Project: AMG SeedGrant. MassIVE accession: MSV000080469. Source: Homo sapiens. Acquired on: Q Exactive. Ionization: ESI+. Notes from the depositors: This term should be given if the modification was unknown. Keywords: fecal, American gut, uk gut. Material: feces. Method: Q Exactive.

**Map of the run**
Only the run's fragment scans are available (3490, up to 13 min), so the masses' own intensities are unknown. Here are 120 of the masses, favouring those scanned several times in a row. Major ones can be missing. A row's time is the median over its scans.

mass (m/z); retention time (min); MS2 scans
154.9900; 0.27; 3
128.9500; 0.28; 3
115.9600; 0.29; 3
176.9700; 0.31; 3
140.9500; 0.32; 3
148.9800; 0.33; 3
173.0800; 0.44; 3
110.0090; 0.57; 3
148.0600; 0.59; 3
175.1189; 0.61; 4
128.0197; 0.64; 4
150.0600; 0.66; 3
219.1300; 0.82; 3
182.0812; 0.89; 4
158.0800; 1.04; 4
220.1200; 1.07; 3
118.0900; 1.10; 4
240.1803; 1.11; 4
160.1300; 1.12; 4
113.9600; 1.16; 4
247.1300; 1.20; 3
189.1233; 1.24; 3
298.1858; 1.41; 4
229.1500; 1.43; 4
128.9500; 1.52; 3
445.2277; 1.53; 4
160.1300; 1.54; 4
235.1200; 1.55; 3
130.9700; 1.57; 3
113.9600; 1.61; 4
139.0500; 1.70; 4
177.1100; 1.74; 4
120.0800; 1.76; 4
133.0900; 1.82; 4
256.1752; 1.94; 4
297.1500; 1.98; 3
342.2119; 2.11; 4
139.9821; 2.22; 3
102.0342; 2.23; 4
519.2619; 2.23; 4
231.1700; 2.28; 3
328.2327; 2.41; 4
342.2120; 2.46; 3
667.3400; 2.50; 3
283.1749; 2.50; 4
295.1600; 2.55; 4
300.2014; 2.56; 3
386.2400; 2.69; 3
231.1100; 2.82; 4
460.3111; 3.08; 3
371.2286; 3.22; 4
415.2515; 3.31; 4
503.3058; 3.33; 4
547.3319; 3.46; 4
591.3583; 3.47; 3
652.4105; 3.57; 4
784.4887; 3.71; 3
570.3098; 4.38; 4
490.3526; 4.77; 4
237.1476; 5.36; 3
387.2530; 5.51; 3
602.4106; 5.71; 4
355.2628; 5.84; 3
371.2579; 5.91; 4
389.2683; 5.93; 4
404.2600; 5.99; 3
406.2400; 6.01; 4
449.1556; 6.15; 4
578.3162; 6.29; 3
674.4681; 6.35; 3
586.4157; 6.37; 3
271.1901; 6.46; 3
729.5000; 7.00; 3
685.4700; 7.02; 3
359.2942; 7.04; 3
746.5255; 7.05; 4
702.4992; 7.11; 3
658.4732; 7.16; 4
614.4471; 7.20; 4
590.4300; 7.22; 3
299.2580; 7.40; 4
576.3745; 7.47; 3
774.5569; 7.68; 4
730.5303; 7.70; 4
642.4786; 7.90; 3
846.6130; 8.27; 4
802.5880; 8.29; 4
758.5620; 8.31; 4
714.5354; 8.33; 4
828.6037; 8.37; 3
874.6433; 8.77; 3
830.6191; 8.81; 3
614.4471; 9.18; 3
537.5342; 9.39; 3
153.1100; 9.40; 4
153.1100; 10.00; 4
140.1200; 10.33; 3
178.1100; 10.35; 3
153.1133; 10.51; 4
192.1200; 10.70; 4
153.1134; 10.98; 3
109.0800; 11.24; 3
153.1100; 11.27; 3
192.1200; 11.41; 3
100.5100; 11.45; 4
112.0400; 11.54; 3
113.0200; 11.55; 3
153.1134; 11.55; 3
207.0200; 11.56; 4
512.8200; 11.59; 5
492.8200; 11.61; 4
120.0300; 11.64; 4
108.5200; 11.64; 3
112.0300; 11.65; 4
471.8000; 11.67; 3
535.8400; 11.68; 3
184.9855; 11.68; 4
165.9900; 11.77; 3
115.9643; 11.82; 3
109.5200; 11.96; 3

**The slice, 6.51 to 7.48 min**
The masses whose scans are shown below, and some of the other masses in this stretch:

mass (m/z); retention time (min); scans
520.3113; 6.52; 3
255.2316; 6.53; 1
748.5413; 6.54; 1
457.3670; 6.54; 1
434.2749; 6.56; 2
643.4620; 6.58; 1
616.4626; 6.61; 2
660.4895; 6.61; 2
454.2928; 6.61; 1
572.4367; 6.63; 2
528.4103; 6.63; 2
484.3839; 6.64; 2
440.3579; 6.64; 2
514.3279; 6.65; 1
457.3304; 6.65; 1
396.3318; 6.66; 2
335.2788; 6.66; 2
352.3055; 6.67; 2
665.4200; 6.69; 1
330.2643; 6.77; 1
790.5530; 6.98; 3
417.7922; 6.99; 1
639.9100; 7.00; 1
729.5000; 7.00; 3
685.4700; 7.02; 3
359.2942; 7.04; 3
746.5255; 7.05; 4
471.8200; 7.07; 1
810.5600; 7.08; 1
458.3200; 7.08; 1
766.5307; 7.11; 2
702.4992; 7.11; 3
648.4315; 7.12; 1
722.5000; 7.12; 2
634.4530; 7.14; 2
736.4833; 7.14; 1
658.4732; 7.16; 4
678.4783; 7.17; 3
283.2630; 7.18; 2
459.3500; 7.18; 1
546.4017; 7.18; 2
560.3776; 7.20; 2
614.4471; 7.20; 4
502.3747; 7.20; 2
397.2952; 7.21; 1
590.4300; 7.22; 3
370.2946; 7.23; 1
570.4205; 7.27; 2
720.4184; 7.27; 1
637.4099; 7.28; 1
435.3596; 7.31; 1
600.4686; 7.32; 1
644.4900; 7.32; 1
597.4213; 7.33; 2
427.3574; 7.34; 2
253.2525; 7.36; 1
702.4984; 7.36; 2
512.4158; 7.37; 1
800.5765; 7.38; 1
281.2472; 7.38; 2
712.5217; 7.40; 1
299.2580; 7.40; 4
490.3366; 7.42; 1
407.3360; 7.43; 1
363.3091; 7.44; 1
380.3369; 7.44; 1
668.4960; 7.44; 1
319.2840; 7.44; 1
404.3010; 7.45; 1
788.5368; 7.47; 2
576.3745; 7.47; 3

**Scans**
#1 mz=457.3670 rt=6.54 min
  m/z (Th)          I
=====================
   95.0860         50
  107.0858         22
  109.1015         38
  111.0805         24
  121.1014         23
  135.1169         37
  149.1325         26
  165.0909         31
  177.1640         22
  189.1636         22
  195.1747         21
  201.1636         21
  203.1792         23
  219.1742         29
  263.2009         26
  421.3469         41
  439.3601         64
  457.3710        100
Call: Small ions: 149.1325 C11H17+, 135.1169 C10H15+, 121.1014 C9H13+, 111.0805 C7H11O+, 109.1015 C8H13+, 107.0858 C8H11+, 95.0860 C7H11+.

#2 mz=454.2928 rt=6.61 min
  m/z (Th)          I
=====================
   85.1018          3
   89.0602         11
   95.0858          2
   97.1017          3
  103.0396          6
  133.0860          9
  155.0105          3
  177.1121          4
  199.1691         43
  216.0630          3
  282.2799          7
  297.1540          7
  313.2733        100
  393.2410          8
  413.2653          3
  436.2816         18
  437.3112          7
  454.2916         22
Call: Level 3: LPE 16:0 | C21H44NO7P | [M+H]+.
Fragment ions: m/z 89.0602 C4H9O2+; m/z 103.0396 C4H7O3+; m/z 199.1691 C12H23O2+; m/z 282.2799 C18H36NO+; m/z 313.2733 C19H37O3+; m/z 393.2410 C19H38O6P+; m/z 436.2816 C21H43NO6P+; m/z 454.2916 C21H45NO7P+ precursor

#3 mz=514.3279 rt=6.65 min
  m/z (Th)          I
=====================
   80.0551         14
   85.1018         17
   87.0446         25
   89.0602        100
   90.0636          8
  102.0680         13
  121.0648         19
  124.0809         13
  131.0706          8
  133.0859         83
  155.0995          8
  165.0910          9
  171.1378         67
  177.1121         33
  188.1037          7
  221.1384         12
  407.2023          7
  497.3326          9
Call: Small ions: 131.0706 C6H11O3+, 121.0648 C8H9O+, 89.0602 C4H9O2+, 87.0446 C4H7O2+, 85.1018 C6H13+. Possible markers: 89.0602 (polyethylene glycol unit).

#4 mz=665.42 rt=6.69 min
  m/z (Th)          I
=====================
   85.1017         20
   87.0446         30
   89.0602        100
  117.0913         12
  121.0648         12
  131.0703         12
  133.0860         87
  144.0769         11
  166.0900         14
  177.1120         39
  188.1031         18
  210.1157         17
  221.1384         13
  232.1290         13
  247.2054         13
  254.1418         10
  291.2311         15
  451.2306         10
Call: Small ions: 144.0769 C5H10N3O2+, 131.0703 C6H11O3+, 121.0648 C8H9O+, 117.0913 C6H13O2+, 89.0602 C4H9O2+, 87.0446 C4H7O2+, 85.1017 C6H13+. Possible markers: 89.0602 (polyethylene glycol unit).

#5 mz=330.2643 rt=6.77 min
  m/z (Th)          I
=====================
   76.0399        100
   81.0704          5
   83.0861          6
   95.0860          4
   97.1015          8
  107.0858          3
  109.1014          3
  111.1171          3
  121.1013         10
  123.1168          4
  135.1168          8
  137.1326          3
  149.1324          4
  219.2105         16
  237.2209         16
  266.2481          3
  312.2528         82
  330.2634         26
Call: 3-hydroxyhexadecanoyl glycine, C18H35NO4, [M+H]+, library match (level 2). SMILES CCCCCCCCCCCCCC(O)CC(=O)NCC(=O)O The spectrum does not place double bonds or branches. (Organic acids and derivatives > Carboxylic acids and derivatives).
Fragment ions: m/z 76.0399 C2H6NO2+; m/z 81.0704 C6H9+; m/z 83.0861 C6H11+; m/z 95.0860 C7H11+; m/z 97.1015 C7H13+; m/z 107.0858 C8H11+; m/z 109.1014 C8H13+; m/z 111.1171 C8H15+; m/z 121.1013 C9H13+; m/z 123.1168 C9H15+; m/z 135.1168 C10H15+; m/z 137.1326 C10H17+; m/z 149.1324 C11H17+; m/z 219.2105 C16H27+; m/z 237.2209 C16H29O+; m/z 266.2481 C17H32NO+; m/z 312.2528 C18H34NO3+; m/z 330.2634 C18H36NO4+ precursor

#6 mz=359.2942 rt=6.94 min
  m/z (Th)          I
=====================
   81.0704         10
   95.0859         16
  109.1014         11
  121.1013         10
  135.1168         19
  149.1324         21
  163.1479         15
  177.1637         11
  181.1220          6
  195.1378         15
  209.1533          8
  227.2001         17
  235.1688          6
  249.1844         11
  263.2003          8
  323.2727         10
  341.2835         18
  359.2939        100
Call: C24H40O3, seen as [M+H-H2O]+. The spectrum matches Lithocholic acid, C1CC2(C)C(C(C)CCC(=O)O)CCC2C2CCC3CC(O)CCC3(C)C12 (MSI level 2). (Lipids and lipid-like molecules / Steroids and steroid derivatives).
Fragment ions: m/z 81.0704 C6H9+; m/z 95.0859 C7H11+; m/z 109.1014 C8H13+; m/z 121.1013 C9H13+; m/z 135.1168 C10H15+; m/z 149.1324 C11H17+; m/z 163.1479 C12H19+; m/z 177.1637 C13H21+; m/z 181.1220 C11H17O2+; m/z 195.1378 C12H19O2+; m/z 209.1533 C13H21O2+; m/z 227.2001 C14H27O2+; m/z 235.1688 C15H23O2+; m/z 249.1844 C16H25O2+; m/z 263.2003 C17H27O2+; m/z 323.2727 C24H35+; m/z 341.2835 C24H37O+; m/z 359.2939 C24H39O2+ precursor

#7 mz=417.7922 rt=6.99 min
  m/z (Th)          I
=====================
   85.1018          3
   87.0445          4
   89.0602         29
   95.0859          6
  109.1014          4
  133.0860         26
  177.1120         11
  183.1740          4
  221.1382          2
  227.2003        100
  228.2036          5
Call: Small ions: 95.0859 C7H11+, 89.0602 C4H9O2+. Possible markers: 89.0602 (polyethylene glycol unit).

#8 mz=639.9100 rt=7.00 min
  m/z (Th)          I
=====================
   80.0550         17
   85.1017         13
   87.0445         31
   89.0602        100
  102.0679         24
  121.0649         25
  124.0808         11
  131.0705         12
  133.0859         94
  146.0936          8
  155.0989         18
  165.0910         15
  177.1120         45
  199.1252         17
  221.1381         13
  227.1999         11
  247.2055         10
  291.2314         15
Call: Small ions: 131.0705 C6H11O3+, 121.0649 C8H9O+, 89.0602 C4H9O2+, 87.0445 C4H7O2+, 85.1017 C6H13+. Possible markers: 89.0602 (polyethylene glycol unit).

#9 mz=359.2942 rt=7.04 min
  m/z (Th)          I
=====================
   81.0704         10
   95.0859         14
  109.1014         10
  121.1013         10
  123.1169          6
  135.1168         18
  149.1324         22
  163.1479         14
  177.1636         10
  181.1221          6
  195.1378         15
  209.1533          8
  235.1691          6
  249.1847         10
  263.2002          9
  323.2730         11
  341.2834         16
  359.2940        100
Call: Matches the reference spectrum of Lithocholic acid. Formula C24H40O3, ion [M+H-H2O]+, structure CC(CCC(=O)O)C1CCC2C3CCC4CC(O)CCC4(C)C3CCC12C. Compound class: Lipids and lipid-like molecules > Steroids and steroid derivatives.
Fragment ions: m/z 81.0704 C6H9+; m/z 95.0859 C7H11+; m/z 109.1014 C8H13+; m/z 121.1013 C9H13+; m/z 123.1169 C9H15+; m/z 135.1168 C10H15+; m/z 149.1324 C11H17+; m/z 163.1479 C12H19+; m/z 177.1636 C13H21+; m/z 181.1221 C11H17O2+; m/z 195.1378 C12H19O2+; m/z 209.1533 C13H21O2+; m/z 235.1691 C15H23O2+; m/z 249.1847 C16H25O2+; m/z 263.2002 C17H27O2+; m/z 323.2730 C24H35+; m/z 341.2834 C24H37O+; m/z 359.2940 C24H39O2+ precursor

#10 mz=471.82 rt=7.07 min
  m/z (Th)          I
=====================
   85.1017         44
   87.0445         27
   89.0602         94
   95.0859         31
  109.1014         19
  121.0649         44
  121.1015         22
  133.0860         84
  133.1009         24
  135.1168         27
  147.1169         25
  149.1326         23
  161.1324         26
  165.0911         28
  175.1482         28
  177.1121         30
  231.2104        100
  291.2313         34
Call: Small ions: 161.1324 C12H17+, 149.1326 C11H17+, 147.1169 C11H15+, 135.1168 C10H15+, 121.1015 C9H13+, 121.0649 C8H9O+, 109.1014 C8H13+, 95.0859 C7H11+, 89.0602 C4H9O2+, 87.0445 C4H7O2+, 85.1017 C6H13+. Possible markers: 89.0602 (polyethylene glycol unit).

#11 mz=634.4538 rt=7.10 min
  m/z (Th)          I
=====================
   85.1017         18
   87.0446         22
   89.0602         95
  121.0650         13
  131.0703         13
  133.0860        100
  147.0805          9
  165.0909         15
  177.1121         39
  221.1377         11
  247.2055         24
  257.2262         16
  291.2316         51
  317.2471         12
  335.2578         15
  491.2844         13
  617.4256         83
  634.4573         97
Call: C33H60O10, [M+NH4]+: Nonoxynol-9 or an isomer (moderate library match). CCCCCCCCCc1ccc(OCCOCCOCCOCCOCCOCCOCCOCCOCCO)cc1. Compound class: Benzenoids / Phenol ethers.
Fragment ions: m/z 85.1017 C6H13+; m/z 87.0446 C4H7O2+; m/z 89.0602 C4H9O2+; m/z 121.0650 C8H9O+; m/z 131.0703 C6H11O3+; m/z 147.0805 C10H11O+; m/z 165.0909 C10H13O2+; m/z 177.1121 C8H17O4+; m/z 221.1377 C10H21O5+; m/z 247.2055 C17H27O+; m/z 291.2316 C19H31O2+; m/z 335.2578 C21H35O3+; m/z 491.2844 C24H43O10+; m/z 617.4256 C33H61O10+; m/z 634.4573 C33H64NO10+ precursor

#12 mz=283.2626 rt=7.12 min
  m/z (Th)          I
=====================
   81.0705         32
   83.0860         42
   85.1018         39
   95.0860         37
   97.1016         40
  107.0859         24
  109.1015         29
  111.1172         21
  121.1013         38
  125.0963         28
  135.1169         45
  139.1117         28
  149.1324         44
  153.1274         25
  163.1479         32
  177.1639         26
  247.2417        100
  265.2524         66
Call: Level 3: C18H34O2 | [M+H]+ | FA 18:1 or isomer. Double-bond position and branching are not determined. Class: fatty acid.
Fragment ions: m/z 95.0860 C7H11+; m/z 97.1016 C7H13+; m/z 107.0859 C8H11+; m/z 109.1015 C8H13+; m/z 111.1172 C8H15+; m/z 121.1013 C9H13+; m/z 125.0963 C8H13O+; m/z 135.1169 C10H15+; m/z 139.1117 C9H15O+; m/z 149.1324 C11H17+; m/z 153.1274 C10H17O+; m/z 247.2417 C18H31+; m/z 265.2524 C18H33O+

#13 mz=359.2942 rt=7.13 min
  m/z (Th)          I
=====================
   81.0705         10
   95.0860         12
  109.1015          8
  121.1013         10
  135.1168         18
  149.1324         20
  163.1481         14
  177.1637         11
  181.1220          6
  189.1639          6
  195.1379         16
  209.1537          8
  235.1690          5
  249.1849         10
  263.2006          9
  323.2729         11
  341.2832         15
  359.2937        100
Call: Lithocholic acid, C24H40O3, [M+H-H2O]+, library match (level 2). SMILES CC(CCC(=O)O)C1CCC2C3CCC4CC(O)CCC4(C)C3CCC12C. Class: Lipids and lipid-like molecules > Steroids and steroid derivatives.
Fragment ions: m/z 81.0705 C6H9+; m/z 95.0860 C7H11+; m/z 109.1015 C8H13+; m/z 121.1013 C9H13+; m/z 135.1168 C10H15+; m/z 149.1324 C11H17+; m/z 163.1481 C12H19+; m/z 177.1637 C13H21+; m/z 181.1220 C11H17O2+; m/z 189.1639 C14H21+; m/z 195.1379 C12H19O2+; m/z 209.1537 C13H21O2+; m/z 235.1690 C15H23O2+; m/z 249.1849 C16H25O2+; m/z 263.2006 C17H27O2+; m/z 323.2729 C24H35+; m/z 341.2832 C24H37O+; m/z 359.2937 C24H39O2+ precursor

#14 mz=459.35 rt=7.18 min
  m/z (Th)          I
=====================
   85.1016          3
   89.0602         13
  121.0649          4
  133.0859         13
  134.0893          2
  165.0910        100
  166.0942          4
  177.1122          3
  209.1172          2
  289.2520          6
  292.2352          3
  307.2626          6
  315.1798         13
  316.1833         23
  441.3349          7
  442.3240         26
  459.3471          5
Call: Ion C25H48NO6+, likely [M+NH4]+ of C25H44O6; structure open. The selected precursor is its M+1 isotope peak.

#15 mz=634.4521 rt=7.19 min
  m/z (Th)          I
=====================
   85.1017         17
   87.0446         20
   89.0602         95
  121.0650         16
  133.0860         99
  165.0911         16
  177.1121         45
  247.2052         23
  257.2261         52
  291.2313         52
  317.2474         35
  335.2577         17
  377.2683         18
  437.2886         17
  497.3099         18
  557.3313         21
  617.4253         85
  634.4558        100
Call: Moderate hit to Nonoxynol-9, CCCCCCCCCc1ccc(OCCOCCOCCOCCOCCOCCOCCOCCOCCO)cc1; C33H60O10 as [M+NH4]+. The formula is firmer than the structure. Compound class: Benzenoids / Phenol ethers.
Fragment ions: m/z 85.1017 C6H13+; m/z 87.0446 C4H7O2+; m/z 89.0602 C4H9O2+; m/z 121.0650 C8H9O+; m/z 165.0911 C10H13O2+; m/z 177.1121 C8H17O4+; m/z 247.2052 C17H27O+; m/z 291.2313 C19H31O2+; m/z 335.2577 C21H35O3+; m/z 617.4253 C33H61O10+; m/z 634.4558 C33H64NO10+ precursor

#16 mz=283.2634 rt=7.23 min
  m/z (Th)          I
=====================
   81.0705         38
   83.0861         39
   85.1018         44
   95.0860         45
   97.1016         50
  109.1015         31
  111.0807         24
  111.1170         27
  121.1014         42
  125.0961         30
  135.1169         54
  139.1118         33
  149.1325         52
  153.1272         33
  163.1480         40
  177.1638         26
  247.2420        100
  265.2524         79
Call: Level 3: C18H34O2 | [M+H]+ | FA 18:1 or isomer. Compound class: fatty acid.
Fragment ions: m/z 95.0860 C7H11+; m/z 97.1016 C7H13+; m/z 109.1015 C8H13+; m/z 111.0807 C7H11O+; m/z 111.1170 C8H15+; m/z 121.1014 C9H13+; m/z 125.0961 C8H13O+; m/z 135.1169 C10H15+; m/z 139.1118 C9H15O+; m/z 149.1325 C11H17+; m/z 153.1272 C10H17O+; m/z 247.2420 C18H31+; m/z 265.2524 C18H33O+

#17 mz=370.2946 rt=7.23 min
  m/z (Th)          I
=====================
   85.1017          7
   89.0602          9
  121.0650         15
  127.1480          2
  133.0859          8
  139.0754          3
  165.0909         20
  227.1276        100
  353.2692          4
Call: Tentative: MG 18:3 (C21H36O4, [M+NH4]+). Compound class: monoacylglycerol.
Fragment ions: m/z 85.1017 C6H13+; m/z 121.0650 C8H9O+; m/z 139.0754 C8H11O2+; m/z 165.0909 C10H13O2+; m/z 227.1276 C12H19O4+

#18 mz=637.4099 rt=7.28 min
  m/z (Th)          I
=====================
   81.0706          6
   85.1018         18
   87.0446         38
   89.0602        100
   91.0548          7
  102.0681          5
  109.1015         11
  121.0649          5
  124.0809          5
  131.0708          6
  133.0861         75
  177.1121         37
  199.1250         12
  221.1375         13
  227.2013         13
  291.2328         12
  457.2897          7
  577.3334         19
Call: Small ions: 131.0708 C6H11O3+, 121.0649 C8H9O+, 109.1015 C8H13+, 91.0548 C7H7+, 89.0602 C4H9O2+, 87.0446 C4H7O2+, 85.1018 C6H13+, 81.0706 C6H9+. Possible markers: 89.0602 (polyethylene glycol unit).

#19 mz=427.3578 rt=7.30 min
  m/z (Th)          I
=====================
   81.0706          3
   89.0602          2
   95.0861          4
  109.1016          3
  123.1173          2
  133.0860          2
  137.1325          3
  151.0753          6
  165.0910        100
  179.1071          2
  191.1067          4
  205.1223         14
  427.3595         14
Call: No confident match or formula.

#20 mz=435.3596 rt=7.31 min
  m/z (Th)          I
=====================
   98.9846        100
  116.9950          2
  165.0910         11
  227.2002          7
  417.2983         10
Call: No confident match or formula.

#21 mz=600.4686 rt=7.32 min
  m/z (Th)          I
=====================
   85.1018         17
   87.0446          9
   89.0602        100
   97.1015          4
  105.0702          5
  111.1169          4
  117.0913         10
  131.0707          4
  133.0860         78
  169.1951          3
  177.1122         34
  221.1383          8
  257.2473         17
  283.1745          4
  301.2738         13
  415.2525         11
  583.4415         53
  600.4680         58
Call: Level 2: Polidocanol | C30H62O10 | [M+NH4]+ | CCCCCCCCCCCCOCCOCCOCCOCCOCCOCCOCCOCCOCCO Chain, branch and double-bond positions are not determined. Belongs to Organooxygen compounds.
Fragment ions: m/z 85.1018 C6H13+; m/z 87.0446 C4H7O2+; m/z 89.0602 C4H9O2+; m/z 97.1015 C7H13+; m/z 111.1169 C8H15+; m/z 117.0913 C6H13O2+; m/z 131.0707 C6H11O3+; m/z 169.1951 C12H25+; m/z 177.1122 C8H17O4+; m/z 221.1383 C10H21O5+; m/z 257.2473 C16H33O2+; m/z 283.1745 C12H27O7+; m/z 301.2738 C18H37O3+; m/z 415.2525 C18H39O10+; m/z 583.4415 C30H63O10+; m/z 600.4680 C30H66NO10+ precursor

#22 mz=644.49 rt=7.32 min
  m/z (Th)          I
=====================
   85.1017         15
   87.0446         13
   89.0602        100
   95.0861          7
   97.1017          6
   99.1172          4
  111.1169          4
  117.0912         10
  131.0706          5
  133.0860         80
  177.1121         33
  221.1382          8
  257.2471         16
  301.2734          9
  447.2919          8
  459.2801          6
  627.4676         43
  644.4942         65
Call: Small ions: 117.0912 C6H13O2+, 97.1017 C7H13+, 95.0861 C7H11+, 89.0602 C4H9O2+, 87.0446 C4H7O2+, 85.1017 C6H13+. Possible markers: 89.0602 (polyethylene glycol unit).

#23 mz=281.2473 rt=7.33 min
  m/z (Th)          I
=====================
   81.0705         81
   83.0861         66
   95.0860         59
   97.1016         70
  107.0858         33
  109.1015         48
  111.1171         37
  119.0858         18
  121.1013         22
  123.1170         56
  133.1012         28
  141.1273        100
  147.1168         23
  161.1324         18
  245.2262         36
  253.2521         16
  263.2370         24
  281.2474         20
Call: Ion C18H33O2+; neutral C18H32O2, RDBE 3; structure open.
Fragment ions: m/z 81.0705 C6H9+; m/z 83.0861 C6H11+; m/z 95.0860 C7H11+; m/z 97.1016 C7H13+; m/z 107.0858 C8H11+; m/z 109.1015 C8H13+; m/z 111.1171 C8H15+; m/z 119.0858 C9H11+; m/z 121.1013 C9H13+; m/z 123.1170 C9H15+; m/z 141.1273 C9H17O+; m/z 147.1168 C11H15+; m/z 245.2262 C18H29+; m/z 253.2521 C17H33O+; m/z 263.2370 C18H31O+; m/z 281.2474 C18H33O2+ precursor

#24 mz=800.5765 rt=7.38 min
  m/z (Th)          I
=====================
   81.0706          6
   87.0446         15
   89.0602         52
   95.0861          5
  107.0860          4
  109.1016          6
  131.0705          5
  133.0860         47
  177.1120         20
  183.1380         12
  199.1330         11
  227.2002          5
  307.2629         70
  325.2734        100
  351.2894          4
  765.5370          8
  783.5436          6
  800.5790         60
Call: Small ions: 131.0705 C6H11O3+, 109.1016 C8H13+, 95.0861 C7H11+, 89.0602 C4H9O2+, 87.0446 C4H7O2+, 81.0706 C6H9+. Possible markers: 89.0602 (polyethylene glycol unit).

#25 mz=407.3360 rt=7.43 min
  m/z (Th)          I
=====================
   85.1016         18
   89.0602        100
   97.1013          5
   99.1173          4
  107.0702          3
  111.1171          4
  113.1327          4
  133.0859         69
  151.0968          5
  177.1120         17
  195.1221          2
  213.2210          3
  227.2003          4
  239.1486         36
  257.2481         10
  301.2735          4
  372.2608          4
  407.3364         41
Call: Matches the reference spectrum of Laureth-5. Formula C22H46O6, ion [M+H]+, structure CCCCCCCCCCCCOCCOCCOCCOCCOCCO. Chain, branch and double-bond positions are not determined. (Organooxygen compounds).
Fragment ions: m/z 85.1016 C6H13+; m/z 97.1013 C7H13+; m/z 99.1173 C7H15+; m/z 111.1171 C8H15+; m/z 113.1327 C8H17+; m/z 151.0968 C6H15O4+; m/z 195.1221 C8H19O5+; m/z 239.1486 C10H23O6+; m/z 407.3364 C22H47O6+ precursor

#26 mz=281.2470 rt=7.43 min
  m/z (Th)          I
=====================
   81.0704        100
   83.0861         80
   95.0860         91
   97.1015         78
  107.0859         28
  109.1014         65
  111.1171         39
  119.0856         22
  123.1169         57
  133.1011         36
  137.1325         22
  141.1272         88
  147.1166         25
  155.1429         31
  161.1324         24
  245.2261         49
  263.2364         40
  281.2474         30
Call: Tentative: FA 18:2 (C18H32O2, [M+H]+). Class: fatty acid.
Fragment ions: m/z 81.0704 C6H9+; m/z 83.0861 C6H11+; m/z 95.0860 C7H11+; m/z 97.1015 C7H13+; m/z 107.0859 C8H11+; m/z 109.1014 C8H13+; m/z 111.1171 C8H15+; m/z 119.0856 C9H11+; m/z 123.1169 C9H15+; m/z 137.1325 C10H17+; m/z 147.1166 C11H15+; m/z 245.2261 C18H29+; m/z 263.2364 C18H31O+; m/z 281.2474 C18H33O2+ precursor

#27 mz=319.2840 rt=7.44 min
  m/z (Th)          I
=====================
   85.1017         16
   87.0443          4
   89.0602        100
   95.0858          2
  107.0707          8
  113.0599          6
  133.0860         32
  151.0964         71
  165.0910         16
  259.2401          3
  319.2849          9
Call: Tentative: Triethylene Glycol Monododecyl Ether (C18H38O4, [M+H]+), CCCCCCCCCCCCOCCOCCOCCO, or a close isomer. Branching and double-bond position are not determined by this spectrum.
Fragment ions: m/z 85.1017 C6H13+; m/z 107.0707 C4H11O3+; m/z 151.0964 C6H15O4+; m/z 319.2849 C18H39O4+ precursor

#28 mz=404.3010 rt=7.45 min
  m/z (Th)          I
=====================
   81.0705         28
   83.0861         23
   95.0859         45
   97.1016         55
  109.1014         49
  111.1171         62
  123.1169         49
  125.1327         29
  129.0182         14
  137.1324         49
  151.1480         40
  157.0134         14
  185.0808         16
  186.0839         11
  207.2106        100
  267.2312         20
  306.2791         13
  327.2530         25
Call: Small ions: 157.0134 C6H5O5+, 151.1480 C11H19+, 137.1324 C10H17+, 125.1327 C9H17+, 123.1169 C9H15+, 111.1171 C8H15+, 109.1014 C8H13+, 97.1016 C7H13+, 95.0859 C7H11+, 83.0861 C6H11+, 81.0705 C6H9+.

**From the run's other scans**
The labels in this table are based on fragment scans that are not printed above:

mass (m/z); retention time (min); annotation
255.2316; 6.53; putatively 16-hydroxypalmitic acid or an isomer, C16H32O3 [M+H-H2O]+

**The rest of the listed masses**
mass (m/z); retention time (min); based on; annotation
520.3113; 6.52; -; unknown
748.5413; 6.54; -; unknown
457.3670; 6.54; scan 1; unknown
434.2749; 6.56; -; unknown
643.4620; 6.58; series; probably an ethoxylated polymer, one of a series 44.026 Da apart in neutral mass
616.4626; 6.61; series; probably an ethoxylated polymer, one of a series 44.026 Da apart in neutral mass
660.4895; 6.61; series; probably an ethoxylated polymer, one of a series 44.026 Da apart in neutral mass
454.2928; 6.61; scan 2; LPE 16:0, C21H44NO7P [M+H]+
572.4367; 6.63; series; probably an ethoxylated polymer, one of a series 44.026 Da apart in neutral mass
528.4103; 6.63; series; probably an ethoxylated polymer, one of a series 44.026 Da apart in neutral mass
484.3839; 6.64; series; probably an ethoxylated polymer, one of a series 44.026 Da apart in neutral mass
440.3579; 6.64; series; probably an ethoxylated polymer, one of a series 44.026 Da apart in neutral mass
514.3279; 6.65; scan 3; unknown
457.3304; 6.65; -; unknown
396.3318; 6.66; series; probably an ethoxylated polymer, one of a series 44.026 Da apart in neutral mass
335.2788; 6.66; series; probably an ethoxylated polymer, one of a series 44.026 Da apart in neutral mass
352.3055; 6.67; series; probably an ethoxylated polymer, one of a series 44.026 Da apart in neutral mass
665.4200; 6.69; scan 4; unknown
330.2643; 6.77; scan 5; putatively 3-hydroxyhexadecanoyl glycine or an isomer, C18H35NO4 [M+H]+
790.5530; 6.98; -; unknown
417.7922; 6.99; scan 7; unknown
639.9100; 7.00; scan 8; unknown
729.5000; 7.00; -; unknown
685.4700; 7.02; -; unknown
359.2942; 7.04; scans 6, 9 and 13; putatively Lithocholic acid, C24H40O3 [M+H-H2O]+
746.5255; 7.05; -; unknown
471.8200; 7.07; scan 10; unknown
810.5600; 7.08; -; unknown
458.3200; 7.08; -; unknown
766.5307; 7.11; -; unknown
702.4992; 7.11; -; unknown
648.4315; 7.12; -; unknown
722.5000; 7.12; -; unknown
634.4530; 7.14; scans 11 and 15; tentatively Nonoxynol-9 or an isomer, C33H60O10 [M+NH4]+, usually a lab contaminant
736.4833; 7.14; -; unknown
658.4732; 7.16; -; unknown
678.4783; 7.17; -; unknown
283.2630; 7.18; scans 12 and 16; tentatively FA 18:1 or an isomer, C18H34O2 [M+H]+
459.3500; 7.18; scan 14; perhaps an isotope peak of C25H48NO6+
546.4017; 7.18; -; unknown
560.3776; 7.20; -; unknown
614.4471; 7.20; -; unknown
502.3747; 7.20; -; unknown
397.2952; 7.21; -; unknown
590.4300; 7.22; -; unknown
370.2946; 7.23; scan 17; tentatively MG 18:3 or an isomer, C21H36O4 [M+NH4]+
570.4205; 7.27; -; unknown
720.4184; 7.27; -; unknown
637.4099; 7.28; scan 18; unknown
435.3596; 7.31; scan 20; unknown
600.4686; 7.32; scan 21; putatively Polidocanol or an isomer, C30H62O10 [M+NH4]+, usually a lab contaminant
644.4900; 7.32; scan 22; unknown
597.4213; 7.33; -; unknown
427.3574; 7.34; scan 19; unknown
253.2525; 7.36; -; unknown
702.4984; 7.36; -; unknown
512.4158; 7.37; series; probably an ethoxylated polymer, one of a series 44.026 Da apart in neutral mass
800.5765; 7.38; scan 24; unknown
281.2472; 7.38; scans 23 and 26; tentatively FA 18:2 or an isomer, C18H32O2 [M+H]+
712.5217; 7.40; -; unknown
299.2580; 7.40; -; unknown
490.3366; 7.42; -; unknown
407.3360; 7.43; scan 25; putatively Laureth-5 or an isomer, C22H46O6 [M+H]+, usually a lab contaminant
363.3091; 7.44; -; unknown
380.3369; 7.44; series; probably an ethoxylated polymer, one of a series 44.026 Da apart in neutral mass
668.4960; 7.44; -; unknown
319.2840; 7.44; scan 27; tentatively Triethylene Glycol Monododecyl Ether or an isomer, C18H38O4 [M+H]+, usually a lab contaminant
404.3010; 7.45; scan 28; unknown
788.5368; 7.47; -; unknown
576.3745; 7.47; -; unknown